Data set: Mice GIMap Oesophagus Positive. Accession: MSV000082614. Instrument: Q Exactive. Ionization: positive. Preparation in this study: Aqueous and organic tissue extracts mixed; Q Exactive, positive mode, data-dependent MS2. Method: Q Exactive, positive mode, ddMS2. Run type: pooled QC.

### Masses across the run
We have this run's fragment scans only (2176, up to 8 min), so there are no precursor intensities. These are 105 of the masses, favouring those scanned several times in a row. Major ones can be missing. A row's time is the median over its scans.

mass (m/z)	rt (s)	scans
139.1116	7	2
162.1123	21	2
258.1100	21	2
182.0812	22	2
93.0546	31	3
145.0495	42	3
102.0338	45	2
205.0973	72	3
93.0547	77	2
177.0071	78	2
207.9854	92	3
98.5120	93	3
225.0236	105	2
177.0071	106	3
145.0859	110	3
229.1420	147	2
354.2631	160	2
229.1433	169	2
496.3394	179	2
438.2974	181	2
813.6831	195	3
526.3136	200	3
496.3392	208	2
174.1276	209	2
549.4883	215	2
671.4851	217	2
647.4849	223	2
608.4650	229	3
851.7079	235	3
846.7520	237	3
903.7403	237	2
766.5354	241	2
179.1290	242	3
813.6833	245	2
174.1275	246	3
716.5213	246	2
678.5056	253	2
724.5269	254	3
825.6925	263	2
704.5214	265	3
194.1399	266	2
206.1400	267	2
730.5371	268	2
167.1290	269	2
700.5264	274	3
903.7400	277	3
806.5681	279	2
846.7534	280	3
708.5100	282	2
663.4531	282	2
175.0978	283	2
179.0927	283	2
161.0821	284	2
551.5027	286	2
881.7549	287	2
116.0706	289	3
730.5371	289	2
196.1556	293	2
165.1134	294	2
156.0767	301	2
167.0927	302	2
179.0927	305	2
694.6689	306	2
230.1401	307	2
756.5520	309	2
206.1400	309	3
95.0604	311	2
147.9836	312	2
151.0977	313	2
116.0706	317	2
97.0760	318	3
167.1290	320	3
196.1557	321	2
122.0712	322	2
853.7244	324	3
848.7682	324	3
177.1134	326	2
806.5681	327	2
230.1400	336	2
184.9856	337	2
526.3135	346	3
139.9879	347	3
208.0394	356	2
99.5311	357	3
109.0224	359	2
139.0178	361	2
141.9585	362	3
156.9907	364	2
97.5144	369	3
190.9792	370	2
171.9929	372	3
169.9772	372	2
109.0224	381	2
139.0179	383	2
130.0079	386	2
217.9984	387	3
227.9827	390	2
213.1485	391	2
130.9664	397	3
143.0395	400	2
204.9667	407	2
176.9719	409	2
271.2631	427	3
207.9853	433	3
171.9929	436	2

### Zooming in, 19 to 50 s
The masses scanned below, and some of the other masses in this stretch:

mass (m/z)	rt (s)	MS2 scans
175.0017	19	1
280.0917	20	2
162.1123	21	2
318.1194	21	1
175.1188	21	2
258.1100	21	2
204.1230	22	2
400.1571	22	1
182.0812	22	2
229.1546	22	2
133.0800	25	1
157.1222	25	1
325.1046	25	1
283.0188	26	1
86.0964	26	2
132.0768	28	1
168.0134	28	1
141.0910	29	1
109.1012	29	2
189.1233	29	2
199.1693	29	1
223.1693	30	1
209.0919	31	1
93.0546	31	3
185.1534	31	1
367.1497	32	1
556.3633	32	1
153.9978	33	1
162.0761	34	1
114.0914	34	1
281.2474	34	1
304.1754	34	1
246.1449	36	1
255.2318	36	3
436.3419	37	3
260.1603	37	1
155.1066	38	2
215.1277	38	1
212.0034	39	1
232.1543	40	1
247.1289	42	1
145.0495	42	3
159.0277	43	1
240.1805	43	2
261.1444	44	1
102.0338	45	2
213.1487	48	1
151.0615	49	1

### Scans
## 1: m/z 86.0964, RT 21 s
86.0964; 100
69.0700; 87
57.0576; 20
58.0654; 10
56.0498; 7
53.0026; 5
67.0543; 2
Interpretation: The ion is C5H12N+. (p = 1.00).
Peaks: m/z 86.0964 C5H12N+ precursor; m/z 69.0700 C5H9+ loss of NH3; m/z 58.0654 C3H8N+ loss of C2H4; m/z 56.0498 C3H6N+ loss of C2H6

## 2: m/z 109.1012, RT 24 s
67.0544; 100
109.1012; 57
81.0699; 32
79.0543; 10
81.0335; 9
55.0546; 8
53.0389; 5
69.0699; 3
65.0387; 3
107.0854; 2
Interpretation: The ion is C8H13+. (p = 1.00).
Peaks: m/z 109.1012 C8H13+ precursor; m/z 81.0699 C6H9+ loss of C2H4; m/z 79.0543 C6H7+ loss of C2H6; m/z 67.0544 C5H7+ loss of C3H6; m/z 55.0546 C4H7+ loss of C4H6; m/z 53.0389 C4H5+ loss of C4H8

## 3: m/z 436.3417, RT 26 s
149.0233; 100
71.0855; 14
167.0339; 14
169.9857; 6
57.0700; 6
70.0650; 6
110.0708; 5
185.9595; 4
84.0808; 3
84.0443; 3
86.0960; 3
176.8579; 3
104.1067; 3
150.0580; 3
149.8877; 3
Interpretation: Ion C26H46NO4+, likely [M+NH4]+ of C26H42O4; structure open. (p = 0.91).
Chance of each structure for C26H42O4 [M+NH4]+: Dinonyl phthalate, CCCCCCCCCOC(=O)c1ccccc1C(=O)OCCCCCCCCC 0.11; Octyl decyl phthalate, CCCCCCCCCCOC(=O)c1ccccc1C(=O)OCCCCCCCC 0.05; 1-O-heptyl 2-O-undecyl benzene-1,2-dicarboxylate, CCCCCCCCCCCOC(=O)c1ccccc1C(=O)OCCCCCCC 0.04; bis(2-ethylheptyl) benzene-1,2-dicarboxylate, CCCCCC(CC)COC(=O)c1ccccc1C(=O)OCC(CC)CCCCC 0.03; none of these 0.77
Peaks: m/z 167.0339 C8H7O4+; m/z 149.0233 C8H5O3+; m/z 71.0855 C5H11+; m/z 57.0700 C4H9+

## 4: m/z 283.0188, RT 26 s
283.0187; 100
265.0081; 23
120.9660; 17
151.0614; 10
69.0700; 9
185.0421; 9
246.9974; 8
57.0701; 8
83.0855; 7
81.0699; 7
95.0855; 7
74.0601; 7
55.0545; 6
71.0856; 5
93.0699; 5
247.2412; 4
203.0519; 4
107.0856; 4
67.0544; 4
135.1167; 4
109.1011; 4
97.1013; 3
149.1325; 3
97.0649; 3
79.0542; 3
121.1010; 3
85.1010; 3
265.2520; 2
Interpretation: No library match. No confident formula. Precursor loses H2O to 265.0081, 2 H2O to 246.9974, H3PO4 to 185.0421, C6H10O5 to 120.9660. Low-mass fragments fit 81.0699 C6H9+, 79.0542 C6H7+, 74.0601 C3H8NO+, 71.0856 C5H11+, 69.0700 C5H9+, 67.0544 C5H7+, 57.0701 C4H9+, 55.0545 C4H7+.

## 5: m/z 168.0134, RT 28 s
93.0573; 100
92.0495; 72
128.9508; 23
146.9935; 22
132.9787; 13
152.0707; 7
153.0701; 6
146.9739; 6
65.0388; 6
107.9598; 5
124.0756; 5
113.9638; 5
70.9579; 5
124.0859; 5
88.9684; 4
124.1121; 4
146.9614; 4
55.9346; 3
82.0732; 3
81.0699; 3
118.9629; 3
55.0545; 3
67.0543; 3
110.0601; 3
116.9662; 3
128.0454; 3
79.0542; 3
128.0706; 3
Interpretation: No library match. No confident formula. Low-mass fragments fit 65.0388 C5H5+.

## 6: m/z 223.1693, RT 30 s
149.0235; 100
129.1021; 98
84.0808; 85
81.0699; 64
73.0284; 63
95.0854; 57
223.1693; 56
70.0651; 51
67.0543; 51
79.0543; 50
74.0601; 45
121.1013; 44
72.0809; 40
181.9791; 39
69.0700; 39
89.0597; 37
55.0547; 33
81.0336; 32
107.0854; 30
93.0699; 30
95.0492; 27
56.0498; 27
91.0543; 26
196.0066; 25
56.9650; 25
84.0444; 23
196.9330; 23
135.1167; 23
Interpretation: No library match. No confident formula. Low-mass fragments fit 135.1167 C10H15+, 121.1013 C9H13+, 107.0854 C8H11+, 95.0854 C7H11+, 95.0492 C6H7O+, 93.0699 C7H9+, 91.0543 C7H7+, 89.0597 C4H9O2+, 81.0699 C6H9+, 81.0336 C5H5O+, 79.0543 C6H7+, 73.0284 C3H5O2+, 72.0809 C4H10N+, 69.0700 C5H9+, 67.0543 C5H7+, 55.0547 C4H7+. Commonly read as 91.0543 (benzyl or tropylium), 89.0597 (polyethylene glycol unit), though other structures fit.

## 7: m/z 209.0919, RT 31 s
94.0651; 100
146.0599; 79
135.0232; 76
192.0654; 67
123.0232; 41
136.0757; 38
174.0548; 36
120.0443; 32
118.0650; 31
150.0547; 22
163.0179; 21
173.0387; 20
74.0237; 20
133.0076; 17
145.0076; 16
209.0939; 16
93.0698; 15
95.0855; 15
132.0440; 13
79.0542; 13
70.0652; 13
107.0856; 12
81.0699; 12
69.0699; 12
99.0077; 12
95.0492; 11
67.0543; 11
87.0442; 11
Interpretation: C10H12N2O3, seen as [M+H]+; assigned to Kynurenine, Nc1ccccc1C(=O)CC(N)C(=O)O. (p = 0.93).
Chance of each structure for C10H12N2O3 [M+H]+: Kynurenine, Nc1ccccc1C(=O)CC(N)C(=O)O 0.93; none of these 0.07
Peaks: m/z 209.0939 C10H13N2O3+ precursor; m/z 192.0654 C10H10NO3+ loss of NH3; m/z 174.0548 C10H8NO2+ loss of H2O + NH3; m/z 150.0547 C8H8NO2+ loss of C2H5NO; m/z 146.0599 C9H8NO+ loss of CH5NO2; m/z 136.0757 C8H10NO+ (piece *CC(=O)c1ccccc1N); m/z 132.0440 C8H6NO+ loss of C2H7NO2; m/z 120.0443 C7H6NO+ (piece *C(=O)c1ccccc1N); m/z 118.0650 C8H8N+ loss of C2H5NO3; m/z 107.0856 C8H11+; m/z 99.0077 C4H3O3+; m/z 95.0855 C7H11+; m/z 95.0492 C6H7O+; m/z 94.0651 C6H8N+ (piece *c1ccccc1N); m/z 93.0698 C7H9+; m/z 87.0442 C4H7O2+; m/z 81.0699 C6H9+; m/z 79.0542 C6H7+; m/z 74.0237 C2H4NO2+; m/z 70.0652 C4H8N+; m/z 69.0699 C5H9+; m/z 67.0543 C5H7+

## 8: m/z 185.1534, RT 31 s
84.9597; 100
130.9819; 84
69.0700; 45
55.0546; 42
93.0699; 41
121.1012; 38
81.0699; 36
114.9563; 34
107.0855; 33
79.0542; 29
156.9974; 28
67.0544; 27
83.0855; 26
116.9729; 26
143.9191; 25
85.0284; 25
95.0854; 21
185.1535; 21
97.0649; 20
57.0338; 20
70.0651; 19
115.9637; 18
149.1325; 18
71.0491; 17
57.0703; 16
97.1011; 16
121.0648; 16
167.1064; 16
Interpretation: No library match. No confident formula. Precursor loses 2 H2O to 149.1325. Low-mass fragments fit 97.1011 C7H13+, 97.0649 C6H9O+, 95.0854 C7H11+, 85.0284 C4H5O2+, 83.0855 C6H11+, 81.0699 C6H9+, 71.0491 C4H7O+, 69.0700 C5H9+, 67.0544 C5H7+, 57.0703 C4H9+, 57.0338 C3H5O+, 55.0546 C4H7+.

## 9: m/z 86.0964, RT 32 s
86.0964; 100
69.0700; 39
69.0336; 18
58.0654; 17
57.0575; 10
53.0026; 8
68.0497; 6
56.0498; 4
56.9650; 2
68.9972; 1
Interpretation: The ion is C5H12N+. May be an in-source fragment. (p = 1.00).
Peaks: m/z 86.0964 C5H12N+ precursor; m/z 69.0700 C5H9+ loss of NH3; m/z 58.0654 C3H8N+ loss of C2H4; m/z 56.0498 C3H6N+ loss of C2H6

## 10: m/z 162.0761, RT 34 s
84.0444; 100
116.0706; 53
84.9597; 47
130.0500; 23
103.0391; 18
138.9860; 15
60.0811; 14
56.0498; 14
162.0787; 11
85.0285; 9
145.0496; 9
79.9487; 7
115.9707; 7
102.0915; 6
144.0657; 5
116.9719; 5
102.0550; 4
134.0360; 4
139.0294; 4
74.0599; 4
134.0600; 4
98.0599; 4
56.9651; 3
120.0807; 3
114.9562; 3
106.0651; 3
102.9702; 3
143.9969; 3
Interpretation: Tentatively Glutamic acid gamma methyl ester, COC(=O)CCC(N)C(=O)O (C6H11NO4, [M+H]+). (p = 0.66). Class: Carboxylic acids and derivatives.
Chance of each structure for C6H11NO4 [M+H]+: Glutamic acid gamma methyl ester, COC(=O)CCC(N)C(=O)O 0.66; none of these 0.34
Peaks: m/z 145.0496 C6H9O4+ loss of NH3; m/z 144.0657 C6H10NO3+ loss of H2O; m/z 130.0500 C5H8NO3+ loss of CH4O; m/z 116.0706 C5H10NO2+ loss of CH2O2; m/z 103.0391 C4H7O3+ loss of C2H5NO; m/z 102.0550 C4H8NO2+ loss of C2H4O2; m/z 85.0285 C4H5O2+ loss of C2H7NO2; m/z 84.0444 C4H6NO+ loss of C2H6O3; m/z 74.0599 C3H8NO+ loss of C3H4O3; m/z 60.0811 C3H10N+; m/z 56.0498 C3H6N+

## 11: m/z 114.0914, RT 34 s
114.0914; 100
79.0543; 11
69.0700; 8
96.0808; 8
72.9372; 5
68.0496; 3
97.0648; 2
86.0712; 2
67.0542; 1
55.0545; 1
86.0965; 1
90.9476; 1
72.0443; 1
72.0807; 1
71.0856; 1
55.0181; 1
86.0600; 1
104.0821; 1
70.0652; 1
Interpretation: The ion is C6H12NO+. (p = 1.00).
Peaks: m/z 114.0914 C6H12NO+ precursor; m/z 97.0648 C6H9O+ loss of NH3; m/z 96.0808 C6H10N+ loss of H2O; m/z 86.0965 C5H12N+ loss of CO; m/z 86.0600 C4H8NO+ loss of C2H4; m/z 79.0543 C6H7+ loss of H2O + NH3; m/z 72.0807 C4H10N+ loss of C2H2O; m/z 72.0443 C3H6NO+ loss of C3H6; m/z 71.0856 C5H11+ loss of HNCO; m/z 70.0652 C4H8N+ loss of C2H4O; m/z 69.0700 C5H9+ loss of CH3NO; m/z 68.0496 C4H6N+ loss of C2H6O; m/z 67.0542 C5H7+ loss of CH5NO; m/z 55.0545 C4H7+ loss of C2H5NO; m/z 55.0181 C3H3O+ loss of C3H9N

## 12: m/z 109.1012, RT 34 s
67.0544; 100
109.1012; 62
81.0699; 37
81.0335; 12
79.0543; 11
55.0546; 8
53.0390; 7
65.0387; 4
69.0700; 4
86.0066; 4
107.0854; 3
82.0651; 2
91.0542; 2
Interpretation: The ion is C8H13+. (p = 1.00).
Peaks: m/z 109.1012 C8H13+ precursor; m/z 81.0699 C6H9+ loss of C2H4; m/z 79.0543 C6H7+ loss of C2H6; m/z 67.0544 C5H7+ loss of C3H6; m/z 65.0387 C5H5+ loss of C3H8; m/z 55.0546 C4H7+ loss of C4H6; m/z 53.0390 C4H5+ loss of C4H8

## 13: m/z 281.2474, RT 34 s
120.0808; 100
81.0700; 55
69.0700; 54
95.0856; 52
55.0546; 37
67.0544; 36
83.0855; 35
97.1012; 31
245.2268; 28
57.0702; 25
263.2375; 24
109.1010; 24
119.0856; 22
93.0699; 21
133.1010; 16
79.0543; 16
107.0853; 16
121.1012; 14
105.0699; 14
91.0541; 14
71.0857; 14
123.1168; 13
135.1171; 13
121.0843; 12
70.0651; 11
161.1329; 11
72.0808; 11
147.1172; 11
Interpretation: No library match. No confident formula. Precursor loses H2O to 263.2375, 2 H2O to 245.2268. Low-mass fragments fit 135.1171 C10H15+, 123.1168 C9H15+, 121.1012 C9H13+, 109.1010 C8H13+, 107.0853 C8H11+, 97.1012 C7H13+, 95.0856 C7H11+, 93.0699 C7H9+, 83.0855 C6H11+, 81.0700 C6H9+, 79.0543 C6H7+, 72.0808 C4H10N+, 71.0857 C5H11+, 70.0651 C4H8N+, 69.0700 C5H9+, 67.0544 C5H7+, 57.0702 C4H9+, 55.0546 C4H7+.

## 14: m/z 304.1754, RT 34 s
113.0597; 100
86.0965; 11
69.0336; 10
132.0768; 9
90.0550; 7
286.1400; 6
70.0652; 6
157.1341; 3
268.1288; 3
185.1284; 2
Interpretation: Tentatively C=C(C)C(=O)OCCOCCOCCOC(=O)C(=C)C (C14H22O6, [M+NH4]+). (p = 0.57). Class: Carboxylic acids and derivatives.
Chance of each structure for C14H22O6 [M+NH4]+: C=C(C)C(=O)OCCOCCOCCOC(=O)C(=C)C 0.57; none of these 0.43
Peaks: m/z 113.0597 C6H9O2+; m/z 69.0336 C4H5O+

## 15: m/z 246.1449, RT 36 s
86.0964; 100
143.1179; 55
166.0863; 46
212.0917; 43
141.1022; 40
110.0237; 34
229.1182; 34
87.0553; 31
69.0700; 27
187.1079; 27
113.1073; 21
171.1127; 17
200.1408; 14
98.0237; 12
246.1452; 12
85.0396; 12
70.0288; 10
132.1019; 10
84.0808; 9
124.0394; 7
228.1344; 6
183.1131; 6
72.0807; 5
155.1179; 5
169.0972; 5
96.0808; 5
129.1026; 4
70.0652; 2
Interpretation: Level 3: related to the [M+H]+ ion of aspartylleucine, CC(C)CC(NC(=O)C(N)CC(=O)O)C(=O)O, with +HN -O (-0.9840 Da). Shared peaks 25, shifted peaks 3. That gives C10H19N3O4 ([M+H]+). The link is tentative.
Peaks: m/z 246.1452 C10H20N3O4+ precursor; m/z 229.1182 C10H17N2O4+ loss of NH3; m/z 228.1344 C10H18N3O3+ loss of H2O; m/z 187.1079 C8H15N2O3+ loss of C2H5NO; m/z 183.1131 C9H15N2O2+ loss of CH5NO2; m/z 169.0972 C8H13N2O2+ loss of C2H7NO2; m/z 166.0863 C9H12NO2+; m/z 155.1179 C8H15N2O+ loss of C2H5NO3; m/z 143.1179 C7H15N2O+; m/z 141.1022 C7H13N2O+; m/z 132.1019 C6H14NO2+; m/z 129.1026 C6H13N2O+; m/z 124.0394 C6H6NO2+; m/z 113.1073 C6H13N2+; m/z 110.0237 C5H4NO2+; m/z 98.0237 C4H4NO2+; m/z 87.0553 C3H7N2O+; m/z 86.0964 C5H12N+; m/z 85.0396 C3H5N2O+; m/z 84.0808 C5H10N+; m/z 72.0807 C4H10N+; m/z 70.0652 C4H8N+; m/z 70.0288 C3H4NO+; m/z 69.0700 C5H9+

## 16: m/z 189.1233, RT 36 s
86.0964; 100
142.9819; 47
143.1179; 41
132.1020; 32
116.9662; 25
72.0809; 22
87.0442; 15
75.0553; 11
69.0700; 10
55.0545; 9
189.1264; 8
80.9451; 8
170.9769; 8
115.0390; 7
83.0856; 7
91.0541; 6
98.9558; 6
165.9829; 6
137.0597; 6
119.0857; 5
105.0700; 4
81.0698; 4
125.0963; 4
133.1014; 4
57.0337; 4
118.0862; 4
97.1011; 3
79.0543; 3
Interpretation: Ion C8H17N2O3+, likely [M+H]+ of C8H16N2O3; structure open. (p = 0.91).
Peaks: m/z 143.1179 C7H15N2O+ loss of CH2O2; m/z 132.1020 C6H14NO2+ loss of C2H3NO; m/z 115.0390 C5H7O3+ loss of C3H10N2; m/z 91.0541 C7H7+; m/z 87.0442 C4H7O2+; m/z 86.0964 C5H12N+; m/z 83.0856 C6H11+; m/z 81.0698 C6H9+; m/z 75.0553 C2H7N2O+; m/z 72.0809 C4H10N+; m/z 69.0700 C5H9+; m/z 55.0545 C4H7+

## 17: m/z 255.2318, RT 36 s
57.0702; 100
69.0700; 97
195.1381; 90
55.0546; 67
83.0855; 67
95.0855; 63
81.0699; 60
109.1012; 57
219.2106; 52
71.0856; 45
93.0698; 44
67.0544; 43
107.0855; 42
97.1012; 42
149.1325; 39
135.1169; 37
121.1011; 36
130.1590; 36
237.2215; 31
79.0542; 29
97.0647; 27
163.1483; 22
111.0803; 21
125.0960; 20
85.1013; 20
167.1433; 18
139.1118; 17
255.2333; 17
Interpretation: Neutral formula C16H32O3 ([M+H-H2O]+); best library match 16-hydroxypalmitic acid, SMILES O=C(O)CCCCCCCCCCCCCCCO. Branching and double-bond position are not determined by this spectrum.
Peaks: m/z 255.2333 C16H31O2+ precursor; m/z 237.2215 C16H29O+ loss of H2O; m/z 219.2106 C16H27+ loss of 2 H2O; m/z 167.1433 C11H19O+ loss of C5H12O; m/z 139.1118 C9H15O+; m/z 135.1169 C10H15+; m/z 125.0960 C8H13O+; m/z 121.1011 C9H13+; m/z 111.0803 C7H11O+; m/z 109.1012 C8H13+; m/z 107.0855 C8H11+; m/z 97.1012 C7H13+; m/z 97.0647 C6H9O+; m/z 95.0855 C7H11+; m/z 93.0698 C7H9+; m/z 85.1013 C6H13+; m/z 83.0855 C6H11+; m/z 81.0699 C6H9+; m/z 79.0542 C6H7+; m/z 71.0856 C5H11+; m/z 69.0700 C5H9+; m/z 67.0544 C5H7+; m/z 57.0702 C4H9+; m/z 55.0546 C4H7+

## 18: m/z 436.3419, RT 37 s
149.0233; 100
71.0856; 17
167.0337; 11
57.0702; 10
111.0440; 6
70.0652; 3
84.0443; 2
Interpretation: Ion C26H46NO4+, likely [M+NH4]+ of C26H42O4; structure open. (p = 0.99). Class: Benzene and substituted derivatives.
Peaks: m/z 167.0337 C8H7O4+; m/z 149.0233 C8H5O3+; m/z 111.0440 C6H7O2+; m/z 71.0856 C5H11+; m/z 57.0702 C4H9+

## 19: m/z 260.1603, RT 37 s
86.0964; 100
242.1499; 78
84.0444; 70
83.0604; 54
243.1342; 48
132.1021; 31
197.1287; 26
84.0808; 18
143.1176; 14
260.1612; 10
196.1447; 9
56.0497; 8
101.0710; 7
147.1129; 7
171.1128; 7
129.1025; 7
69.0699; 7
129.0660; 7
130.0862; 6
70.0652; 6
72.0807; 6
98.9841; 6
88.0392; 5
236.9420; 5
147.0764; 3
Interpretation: Ion C11H22N3O4+, likely [M+H]+ of C11H21N3O4; structure open. (p = 0.98). Class: Carboxylic acids and derivatives.
Chance of each structure for C11H21N3O4 [M+H]+: Gln-Ile, CCC(C)C(NC(=O)C(N)CCC(N)=O)C(=O)O 0.13; Gln-Leu, CC(C)CC(NC(=O)C(N)CCC(N)=O)C(=O)O 0.04; none of these 0.83
Peaks: m/z 260.1612 C11H22N3O4+ precursor; m/z 243.1342 C11H19N2O4+ loss of NH3; m/z 242.1499 C11H20N3O3+ loss of H2O; m/z 197.1287 C10H17N2O2+ loss of CH5NO2; m/z 196.1447 C10H18N3O+ loss of CH2O2 + H2O; m/z 171.1128 C8H15N2O2+ loss of C3H7NO2; m/z 147.1129 C6H15N2O2+; m/z 143.1176 C7H15N2O+; m/z 132.1021 C6H14NO2+; m/z 130.0862 C6H12NO2+; m/z 129.1025 C6H13N2O+; m/z 129.0660 C5H9N2O2+; m/z 101.0710 C4H9N2O+; m/z 88.0392 C3H6NO2+; m/z 86.0964 C5H12N+; m/z 84.0808 C5H10N+; m/z 84.0444 C4H6NO+; m/z 83.0604 C4H7N2+; m/z 72.0807 C4H10N+; m/z 70.0652 C4H8N+; m/z 69.0699 C5H9+; m/z 56.0497 C3H6N+

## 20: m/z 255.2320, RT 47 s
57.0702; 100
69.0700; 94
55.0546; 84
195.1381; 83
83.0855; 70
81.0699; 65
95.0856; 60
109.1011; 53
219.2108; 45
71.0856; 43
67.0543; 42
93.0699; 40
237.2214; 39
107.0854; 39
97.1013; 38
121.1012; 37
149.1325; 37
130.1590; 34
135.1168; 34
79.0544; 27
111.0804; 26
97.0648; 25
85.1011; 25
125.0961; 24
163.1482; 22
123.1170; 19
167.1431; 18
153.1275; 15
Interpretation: The ion is C16H31O2+. (p = 1.00).
Peaks: m/z 237.2214 C16H29O+ loss of H2O; m/z 219.2108 C16H27+ loss of 2 H2O; m/z 167.1431 C11H19O+ loss of C5H12O; m/z 153.1275 C10H17O+; m/z 135.1168 C10H15+; m/z 125.0961 C8H13O+; m/z 123.1170 C9H15+; m/z 121.1012 C9H13+; m/z 111.0804 C7H11O+; m/z 109.1011 C8H13+; m/z 107.0854 C8H11+; m/z 97.1013 C7H13+; m/z 97.0648 C6H9O+; m/z 95.0856 C7H11+; m/z 93.0699 C7H9+; m/z 85.1011 C6H13+; m/z 83.0855 C6H11+; m/z 81.0699 C6H9+; m/z 79.0544 C6H7+; m/z 71.0856 C5H11+; m/z 69.0700 C5H9+; m/z 67.0543 C5H7+; m/z 57.0702 C4H9+; m/z 55.0546 C4H7+

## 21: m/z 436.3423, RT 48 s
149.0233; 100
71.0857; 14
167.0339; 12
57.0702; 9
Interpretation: Ion C26H46NO4+, likely [M+NH4]+ of C26H42O4; structure open. (p = 0.98).
Peaks: m/z 167.0339 C8H7O4+; m/z 149.0233 C8H5O3+; m/z 71.0857 C5H11+; m/z 57.0702 C4H9+

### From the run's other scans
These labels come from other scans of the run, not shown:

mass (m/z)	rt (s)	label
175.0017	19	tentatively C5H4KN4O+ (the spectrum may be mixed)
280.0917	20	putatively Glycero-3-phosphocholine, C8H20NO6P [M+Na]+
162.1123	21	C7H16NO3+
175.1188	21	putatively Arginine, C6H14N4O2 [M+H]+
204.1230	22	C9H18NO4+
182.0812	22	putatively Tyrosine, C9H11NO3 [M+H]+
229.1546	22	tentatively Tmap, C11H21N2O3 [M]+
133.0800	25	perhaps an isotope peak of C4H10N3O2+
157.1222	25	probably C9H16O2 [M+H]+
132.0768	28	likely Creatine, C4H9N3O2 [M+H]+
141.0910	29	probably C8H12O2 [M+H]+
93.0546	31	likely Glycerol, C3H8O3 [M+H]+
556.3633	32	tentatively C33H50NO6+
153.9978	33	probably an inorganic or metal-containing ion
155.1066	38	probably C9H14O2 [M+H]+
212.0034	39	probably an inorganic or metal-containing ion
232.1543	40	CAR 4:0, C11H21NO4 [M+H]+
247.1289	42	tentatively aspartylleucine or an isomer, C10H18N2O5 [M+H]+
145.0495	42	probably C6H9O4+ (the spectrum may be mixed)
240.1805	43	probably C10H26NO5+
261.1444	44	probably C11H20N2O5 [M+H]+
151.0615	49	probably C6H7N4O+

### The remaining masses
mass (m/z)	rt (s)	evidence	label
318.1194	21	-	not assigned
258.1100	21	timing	probably [M+H]+ of the molecule that gives 280.0917 (putatively Glycero-3-phosphocholine)
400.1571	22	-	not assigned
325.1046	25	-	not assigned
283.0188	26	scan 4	not assigned
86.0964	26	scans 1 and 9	C5H12N+
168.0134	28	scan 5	not assigned
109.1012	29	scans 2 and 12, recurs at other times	C8H13+ (perhaps background, or a peak's tail)
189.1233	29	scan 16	probably C8H16N2O3 [M+H]+
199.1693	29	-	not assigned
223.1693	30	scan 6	not assigned
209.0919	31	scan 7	Kynurenine, C10H12N2O3 [M+H]+
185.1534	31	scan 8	not assigned
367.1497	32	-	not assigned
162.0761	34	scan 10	tentatively Glutamic acid gamma methyl ester, C6H11NO4 [M+H]+
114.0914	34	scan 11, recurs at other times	C6H12NO+ (perhaps background, or a peak's tail)
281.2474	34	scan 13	not assigned
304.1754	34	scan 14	tentatively C=C(C)C(=O)OCCOCCOCCOC(=O)C(=C)C, C14H22O6 [M+NH4]+, usually a lab contaminant
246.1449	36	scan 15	probably C10H19N3O4 [M+H]+
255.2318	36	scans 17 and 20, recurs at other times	putatively 16-hydroxypalmitic acid or an isomer, C16H32O3 [M+H-H2O]+ (perhaps background, or a peak's tail)
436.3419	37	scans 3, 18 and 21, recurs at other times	probably C26H42O4 [M+NH4]+ (perhaps background, or a peak's tail)
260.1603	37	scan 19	probably C11H21N3O4 [M+H]+
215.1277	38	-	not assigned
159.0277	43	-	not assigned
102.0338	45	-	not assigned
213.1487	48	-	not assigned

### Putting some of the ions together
- At 20 s, 2 masses probably come from one molecule, putatively Glycero-3-phosphocholine (C8H20NO6P): 280.0917 [M+Na]+ and 258.1100 [M+H]+.